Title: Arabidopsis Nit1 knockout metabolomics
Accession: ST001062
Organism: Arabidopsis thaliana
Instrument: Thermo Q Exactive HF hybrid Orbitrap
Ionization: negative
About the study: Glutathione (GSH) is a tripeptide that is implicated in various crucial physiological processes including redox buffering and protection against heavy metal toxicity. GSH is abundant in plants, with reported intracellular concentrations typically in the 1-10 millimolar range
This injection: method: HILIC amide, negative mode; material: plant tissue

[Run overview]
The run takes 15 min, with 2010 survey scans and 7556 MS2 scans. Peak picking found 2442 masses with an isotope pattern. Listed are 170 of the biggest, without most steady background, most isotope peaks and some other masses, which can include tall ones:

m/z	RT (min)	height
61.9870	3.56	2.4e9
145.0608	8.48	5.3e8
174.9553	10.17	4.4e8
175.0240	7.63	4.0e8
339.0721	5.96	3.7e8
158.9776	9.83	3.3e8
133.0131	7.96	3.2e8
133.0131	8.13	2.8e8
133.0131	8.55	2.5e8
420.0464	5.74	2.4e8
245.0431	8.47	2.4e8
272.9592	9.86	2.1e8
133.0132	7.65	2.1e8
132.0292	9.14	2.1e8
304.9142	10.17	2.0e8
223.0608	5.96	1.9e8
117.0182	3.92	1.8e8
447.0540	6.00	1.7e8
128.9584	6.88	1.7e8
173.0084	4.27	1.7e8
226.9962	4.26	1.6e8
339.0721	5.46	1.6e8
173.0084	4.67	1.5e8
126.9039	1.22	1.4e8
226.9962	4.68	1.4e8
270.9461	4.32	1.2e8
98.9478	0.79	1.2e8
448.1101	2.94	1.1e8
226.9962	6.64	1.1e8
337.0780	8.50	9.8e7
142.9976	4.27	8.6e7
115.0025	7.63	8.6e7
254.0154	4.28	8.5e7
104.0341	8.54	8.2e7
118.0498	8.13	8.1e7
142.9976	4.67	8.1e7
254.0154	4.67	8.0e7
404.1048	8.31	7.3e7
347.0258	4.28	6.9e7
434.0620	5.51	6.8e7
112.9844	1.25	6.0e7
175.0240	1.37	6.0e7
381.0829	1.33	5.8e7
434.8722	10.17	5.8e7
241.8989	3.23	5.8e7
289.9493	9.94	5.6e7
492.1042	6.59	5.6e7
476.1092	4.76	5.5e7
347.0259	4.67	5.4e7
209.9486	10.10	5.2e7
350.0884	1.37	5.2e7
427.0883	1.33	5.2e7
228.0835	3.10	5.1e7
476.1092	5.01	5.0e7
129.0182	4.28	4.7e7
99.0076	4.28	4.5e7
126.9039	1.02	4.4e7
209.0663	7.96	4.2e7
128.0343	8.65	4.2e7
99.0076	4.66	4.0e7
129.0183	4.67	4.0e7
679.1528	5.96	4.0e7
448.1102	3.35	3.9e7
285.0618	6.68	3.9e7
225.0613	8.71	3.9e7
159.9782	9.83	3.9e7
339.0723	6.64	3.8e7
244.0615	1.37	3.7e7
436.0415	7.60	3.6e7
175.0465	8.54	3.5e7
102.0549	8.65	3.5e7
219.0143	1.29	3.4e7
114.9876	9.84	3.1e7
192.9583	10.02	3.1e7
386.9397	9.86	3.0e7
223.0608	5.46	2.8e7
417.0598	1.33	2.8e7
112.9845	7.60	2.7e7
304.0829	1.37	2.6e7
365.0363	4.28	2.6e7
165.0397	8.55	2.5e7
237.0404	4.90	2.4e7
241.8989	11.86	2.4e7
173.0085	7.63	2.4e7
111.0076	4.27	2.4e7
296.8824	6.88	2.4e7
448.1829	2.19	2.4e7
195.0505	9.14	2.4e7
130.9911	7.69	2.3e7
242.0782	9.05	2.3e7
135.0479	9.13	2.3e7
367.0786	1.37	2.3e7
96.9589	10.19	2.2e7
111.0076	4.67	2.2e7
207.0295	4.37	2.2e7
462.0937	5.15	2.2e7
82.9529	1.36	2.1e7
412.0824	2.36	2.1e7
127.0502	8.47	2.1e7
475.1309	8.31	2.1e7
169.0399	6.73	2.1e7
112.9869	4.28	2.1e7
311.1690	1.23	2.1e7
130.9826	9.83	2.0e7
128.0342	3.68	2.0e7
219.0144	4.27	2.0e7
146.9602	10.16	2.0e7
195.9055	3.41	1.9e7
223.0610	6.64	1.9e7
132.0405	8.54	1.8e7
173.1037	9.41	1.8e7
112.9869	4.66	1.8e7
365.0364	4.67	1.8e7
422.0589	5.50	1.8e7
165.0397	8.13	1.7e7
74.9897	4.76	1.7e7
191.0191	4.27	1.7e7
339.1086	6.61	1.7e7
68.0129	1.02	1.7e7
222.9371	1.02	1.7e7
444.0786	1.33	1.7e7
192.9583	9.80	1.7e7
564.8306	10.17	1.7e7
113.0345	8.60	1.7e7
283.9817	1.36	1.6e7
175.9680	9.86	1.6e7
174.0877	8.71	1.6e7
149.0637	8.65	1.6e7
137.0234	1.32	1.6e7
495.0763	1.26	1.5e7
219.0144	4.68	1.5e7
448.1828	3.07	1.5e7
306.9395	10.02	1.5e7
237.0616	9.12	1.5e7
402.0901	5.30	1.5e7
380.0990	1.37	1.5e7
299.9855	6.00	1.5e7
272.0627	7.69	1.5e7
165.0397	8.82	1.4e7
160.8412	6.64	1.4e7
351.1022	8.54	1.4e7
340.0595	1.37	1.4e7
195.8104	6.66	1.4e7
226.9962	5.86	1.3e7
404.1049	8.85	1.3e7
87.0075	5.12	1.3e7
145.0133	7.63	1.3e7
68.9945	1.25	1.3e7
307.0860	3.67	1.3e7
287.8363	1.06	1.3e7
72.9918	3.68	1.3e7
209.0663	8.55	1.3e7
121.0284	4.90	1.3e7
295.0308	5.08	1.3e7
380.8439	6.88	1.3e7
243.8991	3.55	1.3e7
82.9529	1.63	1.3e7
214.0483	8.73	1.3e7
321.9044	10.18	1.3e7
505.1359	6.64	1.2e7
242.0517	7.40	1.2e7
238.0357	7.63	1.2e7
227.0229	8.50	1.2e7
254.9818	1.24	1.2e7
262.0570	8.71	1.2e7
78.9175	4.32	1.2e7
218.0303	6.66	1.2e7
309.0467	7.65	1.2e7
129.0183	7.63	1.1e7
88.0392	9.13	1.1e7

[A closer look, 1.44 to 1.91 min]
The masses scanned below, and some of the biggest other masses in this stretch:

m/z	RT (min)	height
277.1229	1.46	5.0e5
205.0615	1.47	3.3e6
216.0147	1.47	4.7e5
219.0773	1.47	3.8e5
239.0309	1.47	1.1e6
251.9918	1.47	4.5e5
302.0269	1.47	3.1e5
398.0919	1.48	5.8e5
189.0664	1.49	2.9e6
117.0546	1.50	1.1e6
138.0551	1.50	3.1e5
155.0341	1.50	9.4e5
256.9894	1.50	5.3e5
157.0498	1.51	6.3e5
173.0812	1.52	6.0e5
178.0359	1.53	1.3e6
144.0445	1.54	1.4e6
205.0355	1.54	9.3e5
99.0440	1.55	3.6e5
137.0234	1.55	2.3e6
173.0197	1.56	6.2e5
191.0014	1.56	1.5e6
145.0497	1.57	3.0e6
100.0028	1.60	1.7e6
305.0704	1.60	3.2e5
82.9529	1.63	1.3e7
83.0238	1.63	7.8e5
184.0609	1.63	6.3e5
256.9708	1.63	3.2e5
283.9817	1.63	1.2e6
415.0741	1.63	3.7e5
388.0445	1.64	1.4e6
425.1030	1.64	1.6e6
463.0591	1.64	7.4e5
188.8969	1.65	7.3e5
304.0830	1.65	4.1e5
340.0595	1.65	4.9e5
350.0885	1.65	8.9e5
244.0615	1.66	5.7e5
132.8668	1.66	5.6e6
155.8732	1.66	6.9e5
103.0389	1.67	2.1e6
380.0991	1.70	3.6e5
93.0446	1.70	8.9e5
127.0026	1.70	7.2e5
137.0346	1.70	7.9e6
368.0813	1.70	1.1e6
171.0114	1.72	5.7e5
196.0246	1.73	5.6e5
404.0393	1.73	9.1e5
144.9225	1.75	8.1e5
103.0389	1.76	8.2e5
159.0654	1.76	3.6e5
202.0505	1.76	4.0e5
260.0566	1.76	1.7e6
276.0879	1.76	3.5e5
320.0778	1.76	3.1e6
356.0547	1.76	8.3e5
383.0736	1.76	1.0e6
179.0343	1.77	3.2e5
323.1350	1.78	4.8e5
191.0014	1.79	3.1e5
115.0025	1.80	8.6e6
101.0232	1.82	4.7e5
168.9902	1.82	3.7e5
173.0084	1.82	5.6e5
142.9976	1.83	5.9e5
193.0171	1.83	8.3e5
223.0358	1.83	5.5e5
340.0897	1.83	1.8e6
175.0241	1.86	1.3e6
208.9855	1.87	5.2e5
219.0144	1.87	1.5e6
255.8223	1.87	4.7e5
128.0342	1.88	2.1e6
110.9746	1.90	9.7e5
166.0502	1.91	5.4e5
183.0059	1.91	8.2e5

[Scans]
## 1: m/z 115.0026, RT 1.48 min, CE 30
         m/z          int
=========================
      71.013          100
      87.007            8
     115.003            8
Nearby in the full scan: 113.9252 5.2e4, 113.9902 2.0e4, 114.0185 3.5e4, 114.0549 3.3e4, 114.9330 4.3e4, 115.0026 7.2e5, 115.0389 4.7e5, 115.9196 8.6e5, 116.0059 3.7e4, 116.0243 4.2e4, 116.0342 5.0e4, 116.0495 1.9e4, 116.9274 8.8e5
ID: [M-H]- of C4H4O4; best candidate, uncertain: Fumaric acid, O=C(O)C=CC(=O)O. This scan alone may not settle the call. Confidence 0.62.
Peak formulas, by exact mass: 115.003 = precursor; 87.007 = C3H3O3- (CO lost); 71.013 = C3H3O2- (CO2 lost)
Structure candidates for C4H4O4 [M-H]-, most likely first: Fumaric acid, O=C(O)C=CC(=O)O 0.62; none of these 0.38

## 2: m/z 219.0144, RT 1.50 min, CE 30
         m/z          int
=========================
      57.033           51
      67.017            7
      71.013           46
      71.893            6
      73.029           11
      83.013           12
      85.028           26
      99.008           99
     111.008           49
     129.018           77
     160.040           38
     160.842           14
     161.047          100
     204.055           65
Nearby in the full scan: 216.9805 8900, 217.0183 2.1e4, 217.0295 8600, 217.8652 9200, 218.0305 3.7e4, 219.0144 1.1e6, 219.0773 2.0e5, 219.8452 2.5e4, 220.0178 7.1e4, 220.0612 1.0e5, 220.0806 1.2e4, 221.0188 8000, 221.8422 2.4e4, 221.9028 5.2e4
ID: Composition C7H7O8-; not identified further. Confidence 0.98.
Peak formulas, by exact mass: 129.018 = C5H5O4- (C2H2O4 lost); 111.008 = C5H3O3- (C2H4O5 lost); 99.008 = C4H3O3- (C3H4O5 lost); 85.028 = C4H5O2- (C3H2O6 lost); 83.013 = C4H3O2- (C3H4O6 lost); 73.029 = C3H5O2- (C4H2O6 lost); 71.013 = C3H3O2- (C4H4O6 lost); 67.017 = C4H3O- (C3H4O7 lost); 57.033 = C3H5O- (C4H2O7 lost)

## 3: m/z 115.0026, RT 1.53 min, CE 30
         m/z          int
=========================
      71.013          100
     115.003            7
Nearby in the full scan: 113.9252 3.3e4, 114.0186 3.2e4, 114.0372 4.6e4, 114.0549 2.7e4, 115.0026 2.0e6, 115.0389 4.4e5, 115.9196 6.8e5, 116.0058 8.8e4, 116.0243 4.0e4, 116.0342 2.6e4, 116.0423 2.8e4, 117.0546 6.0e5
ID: C4H3O4-; most likely C4H4O4 as [M-H]-. No structure assigned. Confidence 0.87.
Peak formulas, by exact mass: 115.003 = precursor; 71.013 = C3H3O2- (CO2 lost)
Structure candidates for C4H4O4 [M-H]-, most likely first: Fumaric acid, O=C(O)C=CC(=O)O 0.38; 3-hydroxy-4-oxobut-2-enoic acid, O=CC(O)=CC(=O)O 0.04; 2-methyl-3-oxooxirane-2-carboxylic acid, CC1(C(=O)O)OC1=O 0.03; none of these 0.55

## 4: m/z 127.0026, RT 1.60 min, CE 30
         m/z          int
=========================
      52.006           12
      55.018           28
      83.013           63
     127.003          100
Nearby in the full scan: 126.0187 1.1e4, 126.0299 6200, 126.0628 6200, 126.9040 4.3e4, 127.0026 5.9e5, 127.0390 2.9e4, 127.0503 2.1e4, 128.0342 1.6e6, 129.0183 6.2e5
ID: C5H3O4-; most likely C5H4O4 as [M-H]-. No structure assigned. Confidence 0.81.
Peak formulas, by exact mass: 127.003 = precursor; 83.013 = C4H3O2- (CO2 lost); 55.018 = C3H3O- (C2O3 lost)
Structure candidates for C5H4O4 [M-H]-, most likely first: 5-oxo-2H-furan-3-carboxylic acid, O=C1C=C(C(=O)O)CO1 0.12; none of these 0.88

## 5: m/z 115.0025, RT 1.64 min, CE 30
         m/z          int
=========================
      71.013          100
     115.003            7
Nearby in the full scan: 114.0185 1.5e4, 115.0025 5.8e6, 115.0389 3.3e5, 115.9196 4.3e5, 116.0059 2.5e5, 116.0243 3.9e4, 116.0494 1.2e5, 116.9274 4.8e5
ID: C4H3O4-; most likely C4H4O4 as [M-H]-. No structure assigned. This scan alone may not settle the call. Confidence 0.77.
Peak formulas, by exact mass: 115.003 = precursor; 71.013 = C3H3O2- (CO2 lost)
Structure candidates for C4H4O4 [M-H]-, most likely first: Fumaric acid, O=C(O)C=CC(=O)O 0.33; none of these 0.67

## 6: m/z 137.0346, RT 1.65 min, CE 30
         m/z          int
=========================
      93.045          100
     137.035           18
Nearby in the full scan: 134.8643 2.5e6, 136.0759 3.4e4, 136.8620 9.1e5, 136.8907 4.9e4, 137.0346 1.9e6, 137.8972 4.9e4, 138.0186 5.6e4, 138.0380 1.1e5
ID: C6H5N2O2-; most likely C6H6N2O2 as [M-H]-. No structure assigned. This scan alone may not settle the call. Confidence 0.85.
Peak formulas, by exact mass: 137.035 = precursor; 93.045 = C5H5N2- (CO2 lost)
Structure candidates for C6H6N2O2 [M-H]-, most likely first: 6-aminonicotinic acid, Nc1ccc(C(=O)O)cn1 0.10; 2-aminonicotinic acid, Nc1ncccc1C(=O)O 0.04; 5-methylidene-4H-pyridazine-6-carboxylic acid, C=C1CC=NN=C1C(=O)O 0.03; Urocanic acid, O=C(O)C=Cc1cnc[nH]1 0.03; 4-aminonicotinic acid, Nc1ccncc1C(=O)O 0.03; none of these 0.77

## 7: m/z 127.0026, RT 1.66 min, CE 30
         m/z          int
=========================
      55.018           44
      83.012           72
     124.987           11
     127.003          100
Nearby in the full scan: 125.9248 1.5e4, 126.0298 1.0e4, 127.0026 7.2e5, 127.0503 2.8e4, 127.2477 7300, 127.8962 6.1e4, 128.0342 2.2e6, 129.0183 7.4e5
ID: C5H3O4-; most likely C5H4O4 as [M-H]-. No structure assigned. Confidence 0.90.
Peak formulas, by exact mass: 127.003 = precursor; 83.012 = C4H3O2- (CO2 lost); 55.018 = C3H3O- (C2O3 lost)
Structure candidates for C5H4O4 [M-H]-, most likely first: 5-oxo-2H-furan-3-carboxylic acid, O=C1C=C(C(=O)O)CO1 0.09; 2-oxo-3H-furan-4-carboxylic acid, O=C1CC(C(=O)O)=CO1 0.08; 2-oxo-3H-furan-5-carboxylic acid, O=C1CC=C(C(=O)O)O1 (in silico) 0.06; none of these 0.77

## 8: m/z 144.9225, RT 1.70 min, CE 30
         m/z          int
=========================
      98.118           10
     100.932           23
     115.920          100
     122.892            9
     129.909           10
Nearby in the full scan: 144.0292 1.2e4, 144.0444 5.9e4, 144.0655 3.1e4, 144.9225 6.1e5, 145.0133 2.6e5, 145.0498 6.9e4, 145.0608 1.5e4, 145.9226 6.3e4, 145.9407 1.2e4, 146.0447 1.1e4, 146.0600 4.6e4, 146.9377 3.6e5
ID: Reads as inorganic or metal-containing ion. Confidence 0.65.

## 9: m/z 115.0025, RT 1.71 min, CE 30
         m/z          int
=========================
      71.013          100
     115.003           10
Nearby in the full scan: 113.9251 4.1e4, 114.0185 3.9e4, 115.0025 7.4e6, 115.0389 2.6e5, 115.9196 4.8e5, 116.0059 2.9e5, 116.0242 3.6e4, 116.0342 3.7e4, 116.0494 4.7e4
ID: [M-H]- of C4H4O4; best candidate, uncertain: Fumaric acid, O=C(O)C=CC(=O)O. This scan alone may not settle the call. Confidence 0.62.
Peak formulas, by exact mass: 115.003 = precursor; 71.013 = C3H3O2- (CO2 lost)
Structure candidates for C4H4O4 [M-H]-, most likely first: Fumaric acid, O=C(O)C=CC(=O)O 0.62; none of these 0.38

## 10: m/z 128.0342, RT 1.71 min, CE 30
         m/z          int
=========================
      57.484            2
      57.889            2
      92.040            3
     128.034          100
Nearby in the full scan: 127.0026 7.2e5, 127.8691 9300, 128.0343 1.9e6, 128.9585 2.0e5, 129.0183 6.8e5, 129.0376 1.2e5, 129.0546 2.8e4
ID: Tentative composition C5H6NO3-. This scan alone may not settle the call.

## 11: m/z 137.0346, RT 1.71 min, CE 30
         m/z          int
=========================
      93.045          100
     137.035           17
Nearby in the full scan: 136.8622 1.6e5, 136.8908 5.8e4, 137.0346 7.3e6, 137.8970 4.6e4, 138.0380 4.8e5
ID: C6H5N2O2-; most likely C6H6N2O2 as [M-H]-. No structure assigned. Confidence 0.78.
Peak formulas, by exact mass: 137.035 = precursor; 93.045 = C5H5N2- (CO2 lost)
Structure candidates for C6H6N2O2 [M-H]-, most likely first: 2-aminonicotinic acid, Nc1ncccc1C(=O)O 0.31; 6-aminonicotinic acid, Nc1ccc(C(=O)O)cn1 0.05; 4-aminonicotinic acid, Nc1ccncc1C(=O)O 0.04; none of these 0.60

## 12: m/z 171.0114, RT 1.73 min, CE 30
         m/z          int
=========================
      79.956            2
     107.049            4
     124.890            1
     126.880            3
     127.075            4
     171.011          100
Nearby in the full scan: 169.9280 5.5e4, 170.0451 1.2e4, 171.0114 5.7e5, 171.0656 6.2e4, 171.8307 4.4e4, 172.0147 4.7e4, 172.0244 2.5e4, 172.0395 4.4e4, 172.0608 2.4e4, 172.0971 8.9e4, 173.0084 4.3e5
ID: [M-H]- of C7H8O3S; best candidate, uncertain: p-Toluenesulfonic acid, Cc1ccc(S(=O)(=O)O)cc1.

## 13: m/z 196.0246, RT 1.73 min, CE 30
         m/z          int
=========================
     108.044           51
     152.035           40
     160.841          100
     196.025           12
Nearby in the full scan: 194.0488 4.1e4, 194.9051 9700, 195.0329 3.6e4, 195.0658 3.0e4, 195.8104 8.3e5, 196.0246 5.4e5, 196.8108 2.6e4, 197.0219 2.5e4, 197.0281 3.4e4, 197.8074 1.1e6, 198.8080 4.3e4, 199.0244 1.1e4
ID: C8H6NO5-; most likely C8H7NO5 as [M-H]-. No structure assigned. The spectrum may be mixed.

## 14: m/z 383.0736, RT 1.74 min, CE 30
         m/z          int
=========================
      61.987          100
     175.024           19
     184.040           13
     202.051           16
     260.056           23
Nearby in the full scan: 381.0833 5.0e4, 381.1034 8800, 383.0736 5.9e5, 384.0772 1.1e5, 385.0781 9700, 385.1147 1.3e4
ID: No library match. Candidate ion formulas, none certain: C15H15N2O10- 0.60. If C15H15N2O10-: assigned ions: 260.056 C13H10NO5-, 184.040 C11H6NO2-, 175.024 C6H7O6-.

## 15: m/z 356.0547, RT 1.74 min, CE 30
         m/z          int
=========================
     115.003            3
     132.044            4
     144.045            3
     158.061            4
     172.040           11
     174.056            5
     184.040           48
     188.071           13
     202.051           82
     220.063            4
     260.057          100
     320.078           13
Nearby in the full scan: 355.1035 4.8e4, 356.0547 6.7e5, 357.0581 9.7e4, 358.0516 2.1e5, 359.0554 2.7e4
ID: Tentative composition C15H15ClNO7-. Another ion of the same compound would help confirm this. Confidence 0.73.
Peak formulas, by exact mass: 260.057 = C13H10NO5- (C2H5ClO2 lost); 202.051 = C11H8NO3- (C4H7ClO4 lost); 188.071 = C11H10NO2- (C4H5ClO5 lost); 184.040 = C11H6NO2- (C4H9ClO5 lost); 174.056 = C10H8NO2- (C5H7ClO5 lost); 172.040 = C10H6NO2- (C5H9ClO5 lost); 132.044 = C8H6NO-

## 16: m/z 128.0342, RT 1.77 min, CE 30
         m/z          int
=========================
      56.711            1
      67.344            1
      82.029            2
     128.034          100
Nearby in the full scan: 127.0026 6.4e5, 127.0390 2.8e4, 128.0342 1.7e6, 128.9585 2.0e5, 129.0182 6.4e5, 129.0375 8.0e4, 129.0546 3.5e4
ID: Tentative composition C5H6NO3-. This scan alone may not settle the call.

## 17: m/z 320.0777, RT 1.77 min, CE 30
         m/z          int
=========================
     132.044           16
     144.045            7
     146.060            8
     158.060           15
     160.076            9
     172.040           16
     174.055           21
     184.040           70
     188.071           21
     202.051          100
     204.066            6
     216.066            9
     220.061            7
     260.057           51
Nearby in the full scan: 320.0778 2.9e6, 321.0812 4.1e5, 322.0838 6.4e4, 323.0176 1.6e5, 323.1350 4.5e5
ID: Appears at about the same time as scan 15, and together they fit one molecule, C15H15NO7, as [M+Cl]- there and [M-H]- here. So this ion is probably C15H14NO7-.
Peak formulas, by exact mass: 260.057 = C13H10NO5- (C2H4O2 lost); 220.061 = C11H10NO4- (C4H4O3 lost); 216.066 = C12H10NO3- (C3H4O4 lost); 204.066 = C11H10NO3- (C4H4O4 lost); 202.051 = C11H8NO3- (C4H6O4 lost); 188.071 = C11H10NO2- (C4H4O5 lost); 184.040 = C11H6NO2- (C4H8O5 lost); 174.055 = C10H8NO2- (C5H6O5 lost); 172.040 = C10H6NO2- (C5H8O5 lost); 160.076 = C10H10NO- (C5H4O6 lost); 158.060 = C10H8NO- (C5H6O6 lost); 146.060 = C9H8NO- (C6H6O6 lost); 144.045 = C9H6NO- (C6H8O6 lost); 132.044 = C8H6NO- (C7H8O6 lost)

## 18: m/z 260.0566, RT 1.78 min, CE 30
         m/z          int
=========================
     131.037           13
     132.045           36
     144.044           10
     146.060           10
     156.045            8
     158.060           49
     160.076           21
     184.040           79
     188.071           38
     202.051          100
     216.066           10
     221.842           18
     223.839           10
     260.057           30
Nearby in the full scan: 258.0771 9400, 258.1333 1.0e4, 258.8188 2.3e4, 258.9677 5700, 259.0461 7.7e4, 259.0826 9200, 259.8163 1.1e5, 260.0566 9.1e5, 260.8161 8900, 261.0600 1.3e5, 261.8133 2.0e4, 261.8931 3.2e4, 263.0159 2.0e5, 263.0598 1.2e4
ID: Composition C13H10NO5-; not identified further. Confidence 0.93.
Peak formulas, by exact mass: 260.057 = precursor; 216.066 = C12H10NO3- (CO2 lost); 202.051 = C11H8NO3- (C2H2O2 lost); 188.071 = C11H10NO2- (C2O3 lost); 184.040 = C11H6NO2- (C2H4O3 lost); 160.076 = C10H10NO- (C3O4 lost); 158.060 = C10H8NO- (C3H2O4 lost); 156.045 = C10H6NO- (C3H4O4 lost); 146.060 = C9H8NO- (C4H2O4 lost); 144.044 = C9H6NO- (C4H4O4 lost); 132.045 = C8H6NO- (C5H4O4 lost)

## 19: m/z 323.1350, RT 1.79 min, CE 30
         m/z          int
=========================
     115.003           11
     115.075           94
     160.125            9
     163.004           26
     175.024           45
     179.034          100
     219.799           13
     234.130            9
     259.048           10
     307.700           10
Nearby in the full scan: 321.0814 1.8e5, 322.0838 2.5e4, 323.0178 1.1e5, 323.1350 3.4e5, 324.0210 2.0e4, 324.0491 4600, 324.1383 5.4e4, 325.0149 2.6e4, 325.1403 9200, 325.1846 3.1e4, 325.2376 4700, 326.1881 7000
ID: Tentative composition C13H23O9-. Confidence 0.58.
Peak formulas, by exact mass: 175.024 = C6H7O6- (C7H16O3 lost); 115.075 = C6H11O2-; 115.003 = C4H3O4-

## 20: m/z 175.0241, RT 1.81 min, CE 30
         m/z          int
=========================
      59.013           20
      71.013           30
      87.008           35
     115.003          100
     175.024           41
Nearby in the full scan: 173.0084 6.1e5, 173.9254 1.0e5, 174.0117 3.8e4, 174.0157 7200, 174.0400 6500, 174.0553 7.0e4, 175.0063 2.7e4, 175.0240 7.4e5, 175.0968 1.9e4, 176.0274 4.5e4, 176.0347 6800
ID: Ascorbic acid, C6H8O6, [M-H]-, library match (level 2). SMILES O=C1OC(C(O)CO)C(O)=C1O Alternative with the same formula: OCC(O)c1oc(O)c(O)c1O. Class: Organoheterocyclic compounds > Dihydrofurans.
Peak formulas, by exact mass: 175.024 = precursor; 115.003 = C4H3O4- (C2H4O2 lost); 87.008 = C3H3O3- (C3H4O3 lost); 71.013 = C3H3O2- (C3H4O4 lost); 59.013 = C2H3O2- (C4H4O4 lost)

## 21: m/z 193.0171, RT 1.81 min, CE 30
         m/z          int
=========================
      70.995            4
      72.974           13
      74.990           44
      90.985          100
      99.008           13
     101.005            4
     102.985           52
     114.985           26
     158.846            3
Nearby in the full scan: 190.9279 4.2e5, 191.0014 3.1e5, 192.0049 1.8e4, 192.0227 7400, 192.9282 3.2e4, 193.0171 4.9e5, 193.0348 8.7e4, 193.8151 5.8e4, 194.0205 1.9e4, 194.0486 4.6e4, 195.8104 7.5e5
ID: Tentative composition C6H9O5S-. Confidence 0.85.
Peak formulas, by exact mass: 114.985 = C4H3O2S- (C2H6O3 lost); 102.985 = C3H3O2S- (C3H6O3 lost); 99.008 = C4H3O3- (C2H6O2S lost); 90.985 = C2H3O2S- (C4H6O3 lost); 74.990 = C2H3OS- (C4H6O4 lost); 72.974 = C2HOS- (C4H8O4 lost)

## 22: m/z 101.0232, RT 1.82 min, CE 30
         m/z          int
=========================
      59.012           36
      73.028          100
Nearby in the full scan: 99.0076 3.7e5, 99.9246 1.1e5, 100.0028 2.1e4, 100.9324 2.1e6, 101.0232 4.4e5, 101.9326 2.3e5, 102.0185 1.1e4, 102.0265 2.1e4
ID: Composition C4H5O3-; not identified further. Confidence 0.91.
Peak formulas, by exact mass: 73.028 = C3H5O2- (CO lost); 59.012 = C2H3O2- (C2H2O lost)

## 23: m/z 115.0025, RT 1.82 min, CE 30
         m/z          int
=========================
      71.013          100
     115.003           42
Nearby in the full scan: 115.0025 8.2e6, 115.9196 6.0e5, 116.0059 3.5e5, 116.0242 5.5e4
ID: [M-H]- of C4H4O4; best candidate, uncertain: Fumaric acid, O=C(O)C=CC(=O)O. This scan alone may not settle the call. Confidence 0.62.
Peak formulas, by exact mass: 115.003 = precursor; 71.013 = C3H3O2- (CO2 lost)
Structure candidates for C4H4O4 [M-H]-, most likely first: Fumaric acid, O=C(O)C=CC(=O)O 0.62; none of these 0.38

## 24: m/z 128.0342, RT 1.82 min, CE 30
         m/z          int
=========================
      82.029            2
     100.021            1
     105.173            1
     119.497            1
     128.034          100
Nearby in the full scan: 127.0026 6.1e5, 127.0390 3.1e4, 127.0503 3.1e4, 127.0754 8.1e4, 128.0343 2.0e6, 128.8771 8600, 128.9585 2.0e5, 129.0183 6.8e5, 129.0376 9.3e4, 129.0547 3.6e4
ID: Composition C5H6NO3-; not identified further. This scan alone may not settle the call.

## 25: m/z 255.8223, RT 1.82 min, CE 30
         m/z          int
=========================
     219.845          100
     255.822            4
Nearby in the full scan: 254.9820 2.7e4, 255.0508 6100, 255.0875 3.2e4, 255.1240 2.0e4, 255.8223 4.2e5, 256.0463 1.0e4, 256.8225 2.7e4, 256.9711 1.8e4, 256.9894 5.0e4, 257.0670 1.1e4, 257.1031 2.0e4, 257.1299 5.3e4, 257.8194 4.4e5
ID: Reads as inorganic or metal-containing ion. This scan alone may not settle the call. Confidence 0.78.

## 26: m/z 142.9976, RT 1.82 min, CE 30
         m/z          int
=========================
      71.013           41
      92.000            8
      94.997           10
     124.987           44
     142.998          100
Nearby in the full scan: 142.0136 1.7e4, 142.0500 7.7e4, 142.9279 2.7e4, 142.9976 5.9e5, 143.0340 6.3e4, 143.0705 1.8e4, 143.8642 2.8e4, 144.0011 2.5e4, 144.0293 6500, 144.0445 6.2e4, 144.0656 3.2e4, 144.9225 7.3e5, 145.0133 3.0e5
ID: Composition C5H3O5-; not identified further. Confidence 0.92.
Peak formulas, by exact mass: 142.998 = precursor; 71.013 = C3H3O2- (C2O3 lost)

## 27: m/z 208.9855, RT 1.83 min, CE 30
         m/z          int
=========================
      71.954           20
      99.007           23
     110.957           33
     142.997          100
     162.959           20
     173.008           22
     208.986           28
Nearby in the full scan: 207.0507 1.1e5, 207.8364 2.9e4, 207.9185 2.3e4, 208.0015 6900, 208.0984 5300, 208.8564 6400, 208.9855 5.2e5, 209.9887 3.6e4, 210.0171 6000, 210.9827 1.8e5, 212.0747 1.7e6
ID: Tentatively Dehydroascorbic acid, O=C1OC(C(O)CO)C(=O)C1=O or a related isomer (C6H6O6, [M+Cl]-). Confidence 0.52.
Peak formulas, by exact mass: 208.986 = precursor; 173.008 = C6H5O6- (HCl lost); 142.997 = C5H3O5- (CH3ClO lost); 99.007 = C4H3O3- (C2H3ClO3 lost)
Structure candidates for C6H6O6 [M+Cl]-, most likely first: Dehydroascorbic acid, O=C1OC(C(O)CO)C(=O)C1=O 0.37; none of these 0.63

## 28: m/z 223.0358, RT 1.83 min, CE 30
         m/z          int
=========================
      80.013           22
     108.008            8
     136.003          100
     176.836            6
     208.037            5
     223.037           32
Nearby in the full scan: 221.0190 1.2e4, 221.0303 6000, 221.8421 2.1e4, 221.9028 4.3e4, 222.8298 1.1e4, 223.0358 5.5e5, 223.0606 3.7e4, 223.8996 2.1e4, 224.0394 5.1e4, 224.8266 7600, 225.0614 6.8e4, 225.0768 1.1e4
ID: Tentative composition C9H7N2O5-. Confidence 0.55.
Peak formulas, by exact mass: 80.013 = C4H2NO- (C5H5NO4 lost)

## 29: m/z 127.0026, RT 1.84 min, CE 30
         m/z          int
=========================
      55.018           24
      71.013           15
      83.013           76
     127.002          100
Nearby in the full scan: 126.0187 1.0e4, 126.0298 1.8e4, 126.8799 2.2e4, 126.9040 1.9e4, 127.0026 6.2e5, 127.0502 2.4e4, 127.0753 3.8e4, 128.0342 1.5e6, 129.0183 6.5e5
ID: C5H3O4-; most likely C5H4O4 as [M-H]-. No structure assigned. Confidence 0.85.
Peak formulas, by exact mass: 127.002 = precursor; 83.013 = C4H3O2- (CO2 lost); 71.013 = C3H3O2- (C2O2 lost); 55.018 = C3H3O- (C2O3 lost)
Structure candidates for C5H4O4 [M-H]-, most likely first: 3-formyl-4-oxobut-2-enoic acid, O=CC(C=O)=CC(=O)O 0.05; 2-oxo-3H-furan-3-carboxylic acid, O=C(O)C1C=COC1=O 0.04; 3,4-dihydroxy-5-methylidenefuran-2-one, C=C1OC(=O)C(O)=C1O 0.04; 5-oxo-2H-furan-3-carboxylic acid, O=C1C=C(C(=O)O)CO1 0.03; none of these 0.84

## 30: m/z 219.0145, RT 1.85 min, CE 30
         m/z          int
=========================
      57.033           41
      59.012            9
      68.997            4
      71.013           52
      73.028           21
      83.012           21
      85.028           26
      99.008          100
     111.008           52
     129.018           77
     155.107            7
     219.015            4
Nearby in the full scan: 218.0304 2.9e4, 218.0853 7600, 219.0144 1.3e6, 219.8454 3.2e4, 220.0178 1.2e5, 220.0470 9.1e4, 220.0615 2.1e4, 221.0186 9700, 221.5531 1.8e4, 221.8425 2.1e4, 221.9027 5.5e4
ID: Composition C7H7O8-; not identified further. Confidence 0.99.
Peak formulas, by exact mass: 219.015 = precursor; 129.018 = C5H5O4- (C2H2O4 lost); 111.008 = C5H3O3- (C2H4O5 lost); 99.008 = C4H3O3- (C3H4O5 lost); 85.028 = C4H5O2- (C3H2O6 lost); 83.012 = C4H3O2- (C3H4O6 lost); 73.028 = C3H5O2- (C4H2O6 lost); 71.013 = C3H3O2- (C4H4O6 lost); 68.997 = C3HO2- (C4H6O6 lost); 59.012 = C2H3O2- (C5H4O6 lost); 57.033 = C3H5O- (C4H2O7 lost)

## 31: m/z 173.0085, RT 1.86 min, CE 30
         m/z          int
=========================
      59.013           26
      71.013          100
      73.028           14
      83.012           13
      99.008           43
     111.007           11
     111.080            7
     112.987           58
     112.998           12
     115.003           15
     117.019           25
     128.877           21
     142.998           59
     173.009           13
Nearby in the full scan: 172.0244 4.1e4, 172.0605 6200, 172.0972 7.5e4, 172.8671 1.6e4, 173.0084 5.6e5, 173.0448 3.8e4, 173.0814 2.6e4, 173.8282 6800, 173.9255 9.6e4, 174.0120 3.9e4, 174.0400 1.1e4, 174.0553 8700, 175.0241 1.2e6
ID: Formula C6H6O6, ion [M-H]-. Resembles Dehydroascorbic acid (O=C1OC(C(O)CO)C(=O)C1=O) but not peak for peak; possibly an isomer. Class: Lactones.
Peak formulas, by exact mass: 173.009 = precursor; 142.998 = C5H3O5- (CH2O lost); 115.003 = C4H3O4- (C2H2O2 lost); 112.987 = C4HO4- (C2H4O2 lost); 111.007 = C5H3O3- (CH2O3 lost); 99.008 = C4H3O3- (C2H2O3 lost); 83.012 = C4H3O2- (C2H2O4 lost); 73.028 = C3H5O2- (C3O4 lost); 71.013 = C3H3O2- (C3H2O4 lost); 59.013 = C2H3O2- (C4H2O4 lost)

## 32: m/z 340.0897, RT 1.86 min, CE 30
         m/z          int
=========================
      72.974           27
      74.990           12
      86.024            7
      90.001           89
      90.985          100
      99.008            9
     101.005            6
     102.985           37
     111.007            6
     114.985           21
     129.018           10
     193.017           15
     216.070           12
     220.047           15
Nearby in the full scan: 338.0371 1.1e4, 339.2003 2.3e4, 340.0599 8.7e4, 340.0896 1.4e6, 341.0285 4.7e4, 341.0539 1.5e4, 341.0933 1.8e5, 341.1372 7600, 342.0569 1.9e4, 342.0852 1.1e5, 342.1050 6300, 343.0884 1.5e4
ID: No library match. Candidate ion formulas, none certain: C12H22NO6S2- 0.68. Top candidate: [M-H]- of C12H23NO6S2. If C12H22NO6S2-: fragments: 220.047 C8H14NO2S2-, 216.070 C9H14NO3S-, 193.017 C6H9O5S-, 129.018 C5H5O4-, 114.985 C4H3O2S-, 111.007 C5H3O3-, 102.985 C3H3O2S-, 101.005 C4H5OS-, 99.008 C4H3O3-, 90.985 C2H3O2S-, 90.001 C2H4NOS-, 86.024 C3H4NO2-, 74.990 C2H3OS-, 72.974 C2HOS-.

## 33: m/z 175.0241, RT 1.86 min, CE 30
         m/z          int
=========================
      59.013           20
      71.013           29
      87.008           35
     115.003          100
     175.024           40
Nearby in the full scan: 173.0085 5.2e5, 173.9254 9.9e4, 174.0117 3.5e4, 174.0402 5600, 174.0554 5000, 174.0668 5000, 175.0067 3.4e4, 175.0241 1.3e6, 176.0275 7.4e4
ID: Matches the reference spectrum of Ascorbic acid. Formula C6H8O6, ion [M-H]-, structure O=C1OC(C(O)CO)C(O)=C1O. The spectrum does not separate it from OCC(O)c1oc(O)c(O)c1O.
Peak formulas, by exact mass: 175.024 = precursor; 115.003 = C4H3O4- (C2H4O2 lost); 87.008 = C3H3O3- (C3H4O3 lost); 71.013 = C3H3O2- (C3H4O4 lost); 59.013 = C2H3O2- (C4H4O4 lost)

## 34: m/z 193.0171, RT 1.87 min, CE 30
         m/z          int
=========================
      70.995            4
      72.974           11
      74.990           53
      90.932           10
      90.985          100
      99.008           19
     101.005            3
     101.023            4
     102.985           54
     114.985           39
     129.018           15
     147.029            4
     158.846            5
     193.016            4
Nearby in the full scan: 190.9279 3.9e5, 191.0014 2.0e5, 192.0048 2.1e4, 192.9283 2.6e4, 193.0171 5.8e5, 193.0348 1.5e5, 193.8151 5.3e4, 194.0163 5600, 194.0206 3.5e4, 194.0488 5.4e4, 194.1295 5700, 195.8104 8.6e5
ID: Tentative composition C6H9O5S-. Confidence 0.85.
Peak formulas, by exact mass: 193.016 = precursor; 147.029 = C5H7O5- (CH2S lost); 129.018 = C5H5O4- (CH4OS lost); 114.985 = C4H3O2S- (C2H6O3 lost); 102.985 = C3H3O2S- (C3H6O3 lost); 101.023 = C4H5O3- (C2H4O2S lost); 99.008 = C4H3O3- (C2H6O2S lost); 90.985 = C2H3O2S- (C4H6O3 lost); 74.990 = C2H3OS- (C4H6O4 lost); 72.974 = C2HOS- (C4H8O4 lost); 70.995 = C3H3S- (C3H6O5 lost)

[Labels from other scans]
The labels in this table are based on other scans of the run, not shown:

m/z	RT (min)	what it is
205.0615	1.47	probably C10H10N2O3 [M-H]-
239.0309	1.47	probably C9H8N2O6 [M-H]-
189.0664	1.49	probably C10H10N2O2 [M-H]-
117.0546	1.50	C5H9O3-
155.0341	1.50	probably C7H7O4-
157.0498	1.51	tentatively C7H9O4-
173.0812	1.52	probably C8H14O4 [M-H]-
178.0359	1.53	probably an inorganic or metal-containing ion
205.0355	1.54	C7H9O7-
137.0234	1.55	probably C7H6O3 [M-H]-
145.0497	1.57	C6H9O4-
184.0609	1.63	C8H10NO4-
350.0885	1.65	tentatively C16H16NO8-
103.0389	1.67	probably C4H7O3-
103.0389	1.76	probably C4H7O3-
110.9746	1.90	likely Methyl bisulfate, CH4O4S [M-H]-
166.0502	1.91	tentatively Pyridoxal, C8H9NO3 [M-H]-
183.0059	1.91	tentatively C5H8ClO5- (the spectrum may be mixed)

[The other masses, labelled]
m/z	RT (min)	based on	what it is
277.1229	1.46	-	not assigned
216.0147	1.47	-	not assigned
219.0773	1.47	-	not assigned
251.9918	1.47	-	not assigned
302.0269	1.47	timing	probably [M+NO3]- of the molecule that gives 239.0309 (C9H8N2O6)
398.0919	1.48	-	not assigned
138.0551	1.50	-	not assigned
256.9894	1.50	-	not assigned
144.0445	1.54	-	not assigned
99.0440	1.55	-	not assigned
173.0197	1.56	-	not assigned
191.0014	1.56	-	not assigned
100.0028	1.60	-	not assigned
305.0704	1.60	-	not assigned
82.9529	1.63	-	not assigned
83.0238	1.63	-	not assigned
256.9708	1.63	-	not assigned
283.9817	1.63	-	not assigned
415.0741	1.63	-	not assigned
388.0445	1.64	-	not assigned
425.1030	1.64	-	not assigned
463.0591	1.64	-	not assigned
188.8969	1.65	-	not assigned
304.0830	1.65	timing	probably [M-H]- of the molecule that gives 350.0885 (tentatively C15H15NO6)
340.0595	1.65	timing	probably [M+Cl]- of the molecule that gives 350.0885 (tentatively C15H15NO6)
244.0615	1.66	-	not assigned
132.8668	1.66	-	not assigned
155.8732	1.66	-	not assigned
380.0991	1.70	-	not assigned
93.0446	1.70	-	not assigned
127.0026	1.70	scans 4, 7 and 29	probably C5H4O4 [M-H]-
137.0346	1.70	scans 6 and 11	probably C6H6N2O2 [M-H]-
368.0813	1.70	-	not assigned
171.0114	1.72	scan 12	tentatively p-Toluenesulfonic acid, C7H8O3S [M-H]-, usually a lab contaminant
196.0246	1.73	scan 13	probably C8H7NO5 [M-H]- (the spectrum may be mixed)
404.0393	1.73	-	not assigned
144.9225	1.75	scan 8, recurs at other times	probably an inorganic or metal-containing ion (perhaps background, or a peak's tail)
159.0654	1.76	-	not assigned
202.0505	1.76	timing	probably an in-source fragment of the molecule that gives 320.0778 (tentatively C15H15NO7)
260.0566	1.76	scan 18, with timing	C13H10NO5-, probably an in-source fragment of the molecule that gives 320.0778 (tentatively C15H15NO7)
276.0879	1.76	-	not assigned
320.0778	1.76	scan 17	tentatively C15H14NO7-, which with 356.0547, 383.0736, 202.0505 and 260.0566 fits [M-H]- of C15H15NO7
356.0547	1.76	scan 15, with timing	probably [M+Cl]- of the molecule that gives 320.0778 (tentatively C15H15NO7)
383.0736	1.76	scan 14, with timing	probably [M+NO3]- of the molecule that gives 320.0778 (tentatively C15H15NO7)
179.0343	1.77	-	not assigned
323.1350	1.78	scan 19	tentatively C13H23O9-
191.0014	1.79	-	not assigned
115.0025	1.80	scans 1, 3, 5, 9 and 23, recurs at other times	tentatively Fumaric acid, C4H4O4 [M-H]- (perhaps background, or a peak's tail)
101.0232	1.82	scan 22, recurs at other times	C4H5O3- (perhaps background, or a peak's tail)
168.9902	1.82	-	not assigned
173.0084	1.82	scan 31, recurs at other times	tentatively Dehydroascorbic acid or an isomer, C6H6O6 [M-H]- (perhaps background, or a peak's tail)
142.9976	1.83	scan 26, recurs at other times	C5H3O5- (perhaps background, or a peak's tail)
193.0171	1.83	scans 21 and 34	tentatively C6H9O5S-
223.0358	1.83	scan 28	tentatively C9H7N2O5-
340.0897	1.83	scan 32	not assigned
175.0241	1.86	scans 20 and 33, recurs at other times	putatively Ascorbic acid or an isomer, C6H8O6 [M-H]- (perhaps background, or a peak's tail)
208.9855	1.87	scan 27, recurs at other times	tentatively Dehydroascorbic acid or an isomer, C6H6O6 [M+Cl]- (perhaps background, or a peak's tail)
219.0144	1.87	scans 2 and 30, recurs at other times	C7H7O8- (perhaps background, or a peak's tail)
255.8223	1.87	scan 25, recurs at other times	probably an inorganic or metal-containing ion (perhaps background, or a peak's tail)
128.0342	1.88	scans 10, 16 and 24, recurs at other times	tentatively C5H6NO3- (perhaps background, or a peak's tail)

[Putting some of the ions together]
- At 1.47 min, 2 masses probably come from one molecule, C9H8N2O6: 239.0309 [M-H]- and 302.0269 [M+NO3]-.
- At 1.65 min, 3 masses probably come from one molecule, C15H15NO6: 350.0885 [M+HCOO]-, 304.0830 [M-H]- and 340.0595 [M+Cl]-.
- At 1.76 min, 5 masses probably come from one molecule, C15H15NO7: 320.0778 [M-H]-, 356.0547 [M+Cl]-, 383.0736 [M+NO3]-, 202.0505 fragment and 260.0566 fragment.